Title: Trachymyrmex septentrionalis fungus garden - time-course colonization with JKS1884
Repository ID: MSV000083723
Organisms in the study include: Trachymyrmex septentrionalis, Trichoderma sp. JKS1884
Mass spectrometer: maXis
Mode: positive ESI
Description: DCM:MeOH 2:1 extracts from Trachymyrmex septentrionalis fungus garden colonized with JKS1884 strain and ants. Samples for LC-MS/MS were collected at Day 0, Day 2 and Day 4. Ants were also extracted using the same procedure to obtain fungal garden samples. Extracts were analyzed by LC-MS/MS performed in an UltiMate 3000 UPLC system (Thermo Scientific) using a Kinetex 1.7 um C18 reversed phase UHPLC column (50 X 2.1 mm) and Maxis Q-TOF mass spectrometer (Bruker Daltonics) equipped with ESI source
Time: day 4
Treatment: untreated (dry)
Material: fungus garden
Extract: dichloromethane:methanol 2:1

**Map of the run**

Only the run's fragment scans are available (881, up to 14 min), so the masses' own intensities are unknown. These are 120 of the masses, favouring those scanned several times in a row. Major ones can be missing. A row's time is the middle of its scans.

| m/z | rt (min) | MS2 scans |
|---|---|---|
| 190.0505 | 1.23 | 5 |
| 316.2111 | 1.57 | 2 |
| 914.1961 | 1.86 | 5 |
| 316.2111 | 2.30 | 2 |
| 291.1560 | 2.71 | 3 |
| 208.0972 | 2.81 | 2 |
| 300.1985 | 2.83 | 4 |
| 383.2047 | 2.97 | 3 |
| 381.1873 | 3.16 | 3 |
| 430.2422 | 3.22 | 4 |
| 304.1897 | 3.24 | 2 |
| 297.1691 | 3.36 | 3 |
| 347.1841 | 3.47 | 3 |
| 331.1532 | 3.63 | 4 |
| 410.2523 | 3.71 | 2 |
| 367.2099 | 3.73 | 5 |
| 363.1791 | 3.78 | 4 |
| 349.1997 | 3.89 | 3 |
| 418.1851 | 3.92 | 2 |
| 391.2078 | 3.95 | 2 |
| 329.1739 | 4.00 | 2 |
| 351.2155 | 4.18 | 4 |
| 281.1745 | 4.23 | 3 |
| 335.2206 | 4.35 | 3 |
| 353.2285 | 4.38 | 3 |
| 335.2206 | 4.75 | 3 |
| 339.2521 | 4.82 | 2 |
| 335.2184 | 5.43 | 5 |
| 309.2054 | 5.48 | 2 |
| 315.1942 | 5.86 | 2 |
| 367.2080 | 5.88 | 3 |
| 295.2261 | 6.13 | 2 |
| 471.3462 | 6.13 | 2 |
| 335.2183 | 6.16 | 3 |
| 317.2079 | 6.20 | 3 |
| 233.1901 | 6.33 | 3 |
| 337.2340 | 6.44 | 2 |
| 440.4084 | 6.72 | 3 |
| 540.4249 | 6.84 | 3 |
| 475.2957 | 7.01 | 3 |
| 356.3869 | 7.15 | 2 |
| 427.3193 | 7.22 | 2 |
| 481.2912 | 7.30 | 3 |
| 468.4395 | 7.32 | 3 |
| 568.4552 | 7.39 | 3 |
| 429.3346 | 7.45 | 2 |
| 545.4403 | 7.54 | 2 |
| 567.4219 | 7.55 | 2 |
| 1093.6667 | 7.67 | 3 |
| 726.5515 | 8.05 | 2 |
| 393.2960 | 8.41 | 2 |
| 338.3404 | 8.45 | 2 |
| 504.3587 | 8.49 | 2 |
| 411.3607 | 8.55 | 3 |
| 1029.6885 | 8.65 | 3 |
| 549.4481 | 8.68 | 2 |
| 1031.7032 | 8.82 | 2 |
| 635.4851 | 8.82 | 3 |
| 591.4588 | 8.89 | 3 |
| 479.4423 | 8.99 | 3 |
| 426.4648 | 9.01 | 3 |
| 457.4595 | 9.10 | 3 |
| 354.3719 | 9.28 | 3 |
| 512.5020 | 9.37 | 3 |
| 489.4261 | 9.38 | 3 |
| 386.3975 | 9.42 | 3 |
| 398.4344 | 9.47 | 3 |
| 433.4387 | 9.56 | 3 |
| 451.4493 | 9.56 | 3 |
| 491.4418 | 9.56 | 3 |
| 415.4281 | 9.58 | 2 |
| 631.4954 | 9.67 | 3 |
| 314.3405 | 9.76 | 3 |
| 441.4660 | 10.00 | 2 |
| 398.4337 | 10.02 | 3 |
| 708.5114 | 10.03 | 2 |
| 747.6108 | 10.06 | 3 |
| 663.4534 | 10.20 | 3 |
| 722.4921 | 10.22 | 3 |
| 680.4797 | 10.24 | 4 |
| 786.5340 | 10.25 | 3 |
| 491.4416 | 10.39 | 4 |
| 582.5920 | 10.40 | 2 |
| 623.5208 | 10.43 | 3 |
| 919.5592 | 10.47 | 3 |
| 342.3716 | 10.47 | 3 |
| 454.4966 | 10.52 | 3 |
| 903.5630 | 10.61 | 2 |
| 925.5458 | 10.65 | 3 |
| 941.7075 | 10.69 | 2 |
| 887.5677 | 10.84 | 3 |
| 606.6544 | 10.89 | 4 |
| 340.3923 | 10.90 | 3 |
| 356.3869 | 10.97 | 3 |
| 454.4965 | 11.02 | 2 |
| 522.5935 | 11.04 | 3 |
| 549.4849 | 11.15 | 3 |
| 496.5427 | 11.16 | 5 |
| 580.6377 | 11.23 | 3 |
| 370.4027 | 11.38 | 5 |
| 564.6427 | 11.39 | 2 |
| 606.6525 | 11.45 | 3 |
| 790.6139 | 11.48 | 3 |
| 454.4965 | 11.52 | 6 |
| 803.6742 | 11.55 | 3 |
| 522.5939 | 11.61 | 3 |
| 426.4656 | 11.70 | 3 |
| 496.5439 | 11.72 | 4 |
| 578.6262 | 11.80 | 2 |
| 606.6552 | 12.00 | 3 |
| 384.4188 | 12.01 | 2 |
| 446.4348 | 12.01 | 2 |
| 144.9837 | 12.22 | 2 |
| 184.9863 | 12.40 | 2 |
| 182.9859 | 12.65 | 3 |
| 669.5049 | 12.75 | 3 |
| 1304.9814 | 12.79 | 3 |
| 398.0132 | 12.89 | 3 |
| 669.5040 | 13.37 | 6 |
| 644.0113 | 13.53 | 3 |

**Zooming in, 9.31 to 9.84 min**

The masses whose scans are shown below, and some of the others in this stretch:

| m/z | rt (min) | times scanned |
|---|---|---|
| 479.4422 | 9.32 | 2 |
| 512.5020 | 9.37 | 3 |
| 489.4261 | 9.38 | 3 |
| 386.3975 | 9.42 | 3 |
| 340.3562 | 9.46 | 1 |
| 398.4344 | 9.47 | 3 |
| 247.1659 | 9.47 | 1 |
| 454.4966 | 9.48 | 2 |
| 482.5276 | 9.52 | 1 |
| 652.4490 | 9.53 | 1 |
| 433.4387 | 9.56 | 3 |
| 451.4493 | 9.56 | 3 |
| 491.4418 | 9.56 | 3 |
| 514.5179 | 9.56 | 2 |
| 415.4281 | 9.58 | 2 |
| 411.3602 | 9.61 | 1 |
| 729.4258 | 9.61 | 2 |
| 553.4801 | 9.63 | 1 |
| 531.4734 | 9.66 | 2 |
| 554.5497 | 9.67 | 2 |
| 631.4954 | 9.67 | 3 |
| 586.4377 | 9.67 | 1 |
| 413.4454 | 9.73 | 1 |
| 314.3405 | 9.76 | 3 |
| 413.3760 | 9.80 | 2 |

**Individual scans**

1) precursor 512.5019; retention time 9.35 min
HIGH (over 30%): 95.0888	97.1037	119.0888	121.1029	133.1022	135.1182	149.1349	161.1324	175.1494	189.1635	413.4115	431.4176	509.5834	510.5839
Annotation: Ion formula probably C32H66NO3+. This scan alone may not settle the call. Much of the strong signal is not assigned to this ion.

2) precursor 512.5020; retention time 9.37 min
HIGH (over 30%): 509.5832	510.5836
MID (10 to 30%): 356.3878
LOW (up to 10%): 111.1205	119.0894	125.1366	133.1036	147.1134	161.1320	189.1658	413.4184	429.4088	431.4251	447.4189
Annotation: C32H66NO3+; most likely C32H62O3 as [M+NH4]+. No structure assigned. Much of the strong signal is not assigned to this ion.

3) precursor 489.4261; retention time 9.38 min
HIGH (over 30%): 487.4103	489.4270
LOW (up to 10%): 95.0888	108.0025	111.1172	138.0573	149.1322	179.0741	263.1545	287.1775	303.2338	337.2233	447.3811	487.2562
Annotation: Ion formula probably C30H58NaO3+. Another ion of the same compound would help confirm this.

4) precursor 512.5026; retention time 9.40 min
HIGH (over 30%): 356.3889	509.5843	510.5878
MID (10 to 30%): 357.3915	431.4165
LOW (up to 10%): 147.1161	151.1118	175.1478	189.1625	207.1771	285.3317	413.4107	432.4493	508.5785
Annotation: Ion formula probably C32H66NO3+. Much of the strong signal is not assigned to this ion.

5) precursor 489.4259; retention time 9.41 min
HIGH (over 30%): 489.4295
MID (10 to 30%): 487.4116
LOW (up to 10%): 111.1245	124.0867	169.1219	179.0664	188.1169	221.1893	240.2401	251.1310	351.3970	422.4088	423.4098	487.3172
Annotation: Ion formula probably C30H58NaO3+. Another ion of the same compound would help confirm this.

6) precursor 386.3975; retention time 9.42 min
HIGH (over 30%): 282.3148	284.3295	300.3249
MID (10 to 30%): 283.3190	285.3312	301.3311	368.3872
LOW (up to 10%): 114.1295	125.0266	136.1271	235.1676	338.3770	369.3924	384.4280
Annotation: Ion formula probably C24H52NO2+. Another ion of the same compound would help confirm this.

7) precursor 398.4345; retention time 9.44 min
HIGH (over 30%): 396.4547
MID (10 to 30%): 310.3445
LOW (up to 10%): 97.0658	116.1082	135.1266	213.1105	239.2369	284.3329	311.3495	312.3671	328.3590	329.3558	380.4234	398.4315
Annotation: Ion formula probably C26H56NO+. This scan alone may not settle the call. Much of the strong signal is not assigned to this ion.

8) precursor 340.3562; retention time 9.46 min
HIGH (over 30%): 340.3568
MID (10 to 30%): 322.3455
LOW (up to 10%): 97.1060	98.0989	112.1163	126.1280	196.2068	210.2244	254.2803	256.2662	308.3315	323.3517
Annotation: Mass differences fit CH4O to 308.3315. C22H46NO+; most likely C22H45NO as [M+H]+. No structure assigned.

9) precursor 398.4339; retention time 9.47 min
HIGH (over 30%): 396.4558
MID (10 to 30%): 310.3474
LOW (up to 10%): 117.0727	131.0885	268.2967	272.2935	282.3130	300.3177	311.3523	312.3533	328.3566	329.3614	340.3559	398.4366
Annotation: Ion formula probably C26H56NO+. This scan alone may not settle the call. Much of the strong signal is not assigned to this ion.

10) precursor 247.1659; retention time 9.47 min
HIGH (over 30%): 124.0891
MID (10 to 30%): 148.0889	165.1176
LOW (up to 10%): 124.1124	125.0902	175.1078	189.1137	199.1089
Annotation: Ion formula probably C12H19N6+. This spectrum alone may not be enough to confirm it. Much of the strong signal is not assigned to this ion.

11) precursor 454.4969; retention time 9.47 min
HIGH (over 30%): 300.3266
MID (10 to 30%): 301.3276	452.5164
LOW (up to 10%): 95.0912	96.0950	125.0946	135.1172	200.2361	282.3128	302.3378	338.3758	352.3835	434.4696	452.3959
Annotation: Ion formula probably C30H64NO+. Confidence 0.81.

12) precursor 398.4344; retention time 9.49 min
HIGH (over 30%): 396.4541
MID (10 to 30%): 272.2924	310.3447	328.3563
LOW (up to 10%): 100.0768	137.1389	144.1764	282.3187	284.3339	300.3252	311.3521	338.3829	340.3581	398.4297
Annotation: Ion formula probably C26H56NO+. This scan alone may not settle the call. Much of the strong signal is not assigned to this ion.

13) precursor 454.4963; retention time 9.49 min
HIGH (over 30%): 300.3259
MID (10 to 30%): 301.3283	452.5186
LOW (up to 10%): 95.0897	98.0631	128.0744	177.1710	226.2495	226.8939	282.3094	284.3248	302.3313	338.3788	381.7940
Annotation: Ion formula probably C30H64NO+. Confidence 0.81.

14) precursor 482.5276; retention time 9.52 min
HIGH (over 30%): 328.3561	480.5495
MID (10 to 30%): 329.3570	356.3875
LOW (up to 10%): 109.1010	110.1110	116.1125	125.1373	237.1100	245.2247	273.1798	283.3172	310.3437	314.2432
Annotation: Composition C32H68NO+; not identified further. This scan alone may not settle the call.

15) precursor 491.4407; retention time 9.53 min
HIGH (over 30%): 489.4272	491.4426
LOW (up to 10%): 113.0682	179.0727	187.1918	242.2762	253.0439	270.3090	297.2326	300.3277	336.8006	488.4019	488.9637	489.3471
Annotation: Ion formula probably C30H60NaO3+. This scan alone may not settle the call.

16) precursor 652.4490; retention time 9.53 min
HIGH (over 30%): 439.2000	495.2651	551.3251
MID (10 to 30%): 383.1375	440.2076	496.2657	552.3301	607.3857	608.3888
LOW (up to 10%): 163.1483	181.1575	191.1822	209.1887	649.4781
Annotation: Small ions: 163.1483 C12H19+. Tentative formulas, best first: C33H67NO9P+ 0.09.

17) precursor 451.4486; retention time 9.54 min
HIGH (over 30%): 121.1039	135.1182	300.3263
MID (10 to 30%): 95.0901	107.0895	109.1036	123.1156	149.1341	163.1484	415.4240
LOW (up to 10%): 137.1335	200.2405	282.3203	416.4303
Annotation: Ion formula probably C30H59O2+. This scan alone may not settle the call. Much of the strong signal is not assigned to this ion.

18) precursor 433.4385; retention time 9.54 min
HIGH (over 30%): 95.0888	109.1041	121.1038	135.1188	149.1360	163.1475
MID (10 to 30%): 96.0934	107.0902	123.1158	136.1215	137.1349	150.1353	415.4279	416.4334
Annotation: Ion formula probably C30H57O+. Much of the strong signal is not assigned to this ion.

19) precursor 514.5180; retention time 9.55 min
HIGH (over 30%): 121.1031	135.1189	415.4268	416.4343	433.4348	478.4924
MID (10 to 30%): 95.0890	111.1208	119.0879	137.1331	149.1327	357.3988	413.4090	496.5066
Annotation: Small ions: 149.1327 C11H17+, 137.1331 C10H17+.

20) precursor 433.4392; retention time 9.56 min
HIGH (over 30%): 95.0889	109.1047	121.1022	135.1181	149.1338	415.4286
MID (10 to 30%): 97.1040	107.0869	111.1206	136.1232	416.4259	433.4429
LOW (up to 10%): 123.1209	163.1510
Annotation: Ion formula probably C30H57O+. Confidence 0.65.

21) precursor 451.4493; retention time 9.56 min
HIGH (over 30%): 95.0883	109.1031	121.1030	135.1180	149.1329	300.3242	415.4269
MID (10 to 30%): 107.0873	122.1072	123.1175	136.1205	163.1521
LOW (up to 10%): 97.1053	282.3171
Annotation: Ion formula probably C30H59O2+. This scan alone may not settle the call. Much of the strong signal is not assigned to this ion.

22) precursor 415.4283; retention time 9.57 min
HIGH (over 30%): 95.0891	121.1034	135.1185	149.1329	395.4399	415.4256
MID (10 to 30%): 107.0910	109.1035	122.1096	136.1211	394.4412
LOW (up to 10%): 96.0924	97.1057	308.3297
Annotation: Ion formula probably C30H55+. May be an in-source fragment. Much of the strong signal is not assigned to this ion.

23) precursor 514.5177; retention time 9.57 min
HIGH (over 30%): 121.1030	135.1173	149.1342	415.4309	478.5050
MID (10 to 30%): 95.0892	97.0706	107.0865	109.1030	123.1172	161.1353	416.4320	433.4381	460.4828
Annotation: Small ions: 149.1342 C11H17+, 135.1173 C10H15+, 123.1172 C9H15+, 107.0865 C8H11+.

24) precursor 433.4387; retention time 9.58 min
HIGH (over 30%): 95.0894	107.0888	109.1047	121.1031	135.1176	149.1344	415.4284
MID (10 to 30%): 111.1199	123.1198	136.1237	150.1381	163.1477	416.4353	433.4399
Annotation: Ion formula probably C30H57O+. Much of the strong signal is not assigned to this ion.

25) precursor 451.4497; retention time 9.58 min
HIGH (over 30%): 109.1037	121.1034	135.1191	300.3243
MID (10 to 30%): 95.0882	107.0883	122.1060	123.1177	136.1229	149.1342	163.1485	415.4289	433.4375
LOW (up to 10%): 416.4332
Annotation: Ion formula probably C30H59O2+. This scan alone may not settle the call. Much of the strong signal is not assigned to this ion.

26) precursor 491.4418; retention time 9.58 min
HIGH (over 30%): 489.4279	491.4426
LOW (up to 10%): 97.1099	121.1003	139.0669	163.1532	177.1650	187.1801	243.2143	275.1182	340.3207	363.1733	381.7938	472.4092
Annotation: Ion formula probably C30H60NaO3+.

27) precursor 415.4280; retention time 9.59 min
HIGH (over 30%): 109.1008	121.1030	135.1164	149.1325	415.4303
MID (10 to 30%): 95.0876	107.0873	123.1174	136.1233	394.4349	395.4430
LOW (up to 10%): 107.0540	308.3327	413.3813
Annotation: Ion formula probably C30H55+.

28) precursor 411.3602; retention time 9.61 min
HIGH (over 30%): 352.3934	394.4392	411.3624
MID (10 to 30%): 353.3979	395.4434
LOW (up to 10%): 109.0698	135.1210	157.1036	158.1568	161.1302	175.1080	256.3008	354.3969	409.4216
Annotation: Ion formula probably C29H47O+. This spectrum alone may not be enough to confirm it. Much of the strong signal is not assigned to this ion.

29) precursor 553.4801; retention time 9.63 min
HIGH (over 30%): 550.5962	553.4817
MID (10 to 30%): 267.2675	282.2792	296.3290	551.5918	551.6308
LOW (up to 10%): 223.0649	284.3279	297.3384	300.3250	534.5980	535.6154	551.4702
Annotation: Ion formula probably C32H66NaO5+. Another ion of the same compound would help confirm this.

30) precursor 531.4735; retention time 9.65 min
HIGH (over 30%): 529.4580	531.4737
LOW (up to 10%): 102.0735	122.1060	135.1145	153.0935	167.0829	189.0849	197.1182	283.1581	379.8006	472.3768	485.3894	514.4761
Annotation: Tentative formulas, best first: C30H63N2O5+ 0.08.

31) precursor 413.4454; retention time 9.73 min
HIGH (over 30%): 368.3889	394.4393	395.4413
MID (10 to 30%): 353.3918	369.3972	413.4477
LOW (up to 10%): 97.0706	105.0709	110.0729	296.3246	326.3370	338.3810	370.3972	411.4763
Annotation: Mass differences fit C2H7N to 368.3889. Small ions: 105.0709 C8H9+.

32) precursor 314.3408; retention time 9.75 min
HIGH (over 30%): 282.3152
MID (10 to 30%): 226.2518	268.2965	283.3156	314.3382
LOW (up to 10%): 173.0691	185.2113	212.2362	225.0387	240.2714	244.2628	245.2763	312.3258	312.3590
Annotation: Ion formula probably C20H44NO+. This scan alone may not settle the call. Confidence 0.77.

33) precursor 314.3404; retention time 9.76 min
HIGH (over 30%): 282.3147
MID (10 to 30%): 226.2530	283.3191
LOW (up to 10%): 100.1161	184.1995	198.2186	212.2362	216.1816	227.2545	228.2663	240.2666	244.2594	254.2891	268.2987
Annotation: Ion formula probably C20H44NO+. This scan alone may not settle the call.

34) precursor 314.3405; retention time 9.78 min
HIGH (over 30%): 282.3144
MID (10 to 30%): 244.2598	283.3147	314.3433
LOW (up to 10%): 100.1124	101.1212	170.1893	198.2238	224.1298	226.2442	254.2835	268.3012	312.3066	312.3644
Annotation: Ion formula probably C20H44NO+. This scan alone may not settle the call.

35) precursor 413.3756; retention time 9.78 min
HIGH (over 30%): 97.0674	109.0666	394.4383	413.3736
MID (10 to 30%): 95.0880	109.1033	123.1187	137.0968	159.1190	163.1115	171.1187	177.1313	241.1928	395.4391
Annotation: Ion formula probably C29H49O+. This scan alone may not settle the call. Much of the strong signal is not assigned to this ion.

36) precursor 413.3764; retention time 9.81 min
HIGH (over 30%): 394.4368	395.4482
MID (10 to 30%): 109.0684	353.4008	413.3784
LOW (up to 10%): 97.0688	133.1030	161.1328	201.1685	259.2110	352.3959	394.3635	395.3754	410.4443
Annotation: Ion formula probably C29H49O+. This scan alone may not settle the call. Much of the strong signal is not assigned to this ion.

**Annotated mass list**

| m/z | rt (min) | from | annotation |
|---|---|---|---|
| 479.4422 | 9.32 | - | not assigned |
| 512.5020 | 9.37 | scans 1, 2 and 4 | probably C32H62O3 [M+NH4]+ (the spectrum may be mixed) |
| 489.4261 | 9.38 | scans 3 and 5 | tentatively C30H58NaO3+ |
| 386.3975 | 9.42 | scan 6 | tentatively C24H52NO2+ |
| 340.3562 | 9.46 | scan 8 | probably C22H45NO [M+H]+ |
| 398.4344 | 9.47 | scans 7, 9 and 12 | tentatively C26H56NO+ (the spectrum may be mixed) |
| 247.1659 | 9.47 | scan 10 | tentatively C12H19N6+ (the spectrum may be mixed) |
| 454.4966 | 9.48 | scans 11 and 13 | tentatively C30H64NO+ |
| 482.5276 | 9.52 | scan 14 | probably C32H68NO+ |
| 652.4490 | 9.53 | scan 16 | not assigned |
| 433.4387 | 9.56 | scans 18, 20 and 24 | tentatively C30H57O+ (the spectrum may be mixed) |
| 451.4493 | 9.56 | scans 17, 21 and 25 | tentatively C30H59O2+ (the spectrum may be mixed) |
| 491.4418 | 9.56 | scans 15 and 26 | tentatively C30H60NaO3+ |
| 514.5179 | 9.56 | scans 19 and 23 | not assigned |
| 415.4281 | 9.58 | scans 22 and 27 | tentatively C30H55+ (the spectrum may be mixed) |
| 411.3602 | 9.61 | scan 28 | tentatively C29H47O+ (the spectrum may be mixed) |
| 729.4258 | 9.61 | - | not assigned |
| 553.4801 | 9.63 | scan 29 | tentatively C32H66NaO5+ |
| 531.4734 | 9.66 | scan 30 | not assigned |
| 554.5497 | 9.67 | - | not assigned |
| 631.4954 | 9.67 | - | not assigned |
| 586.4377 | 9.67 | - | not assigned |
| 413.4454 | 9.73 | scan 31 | not assigned |
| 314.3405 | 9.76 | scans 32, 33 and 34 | tentatively C20H44NO+ |
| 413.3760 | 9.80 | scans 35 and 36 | tentatively C29H49O+ (the spectrum may be mixed) |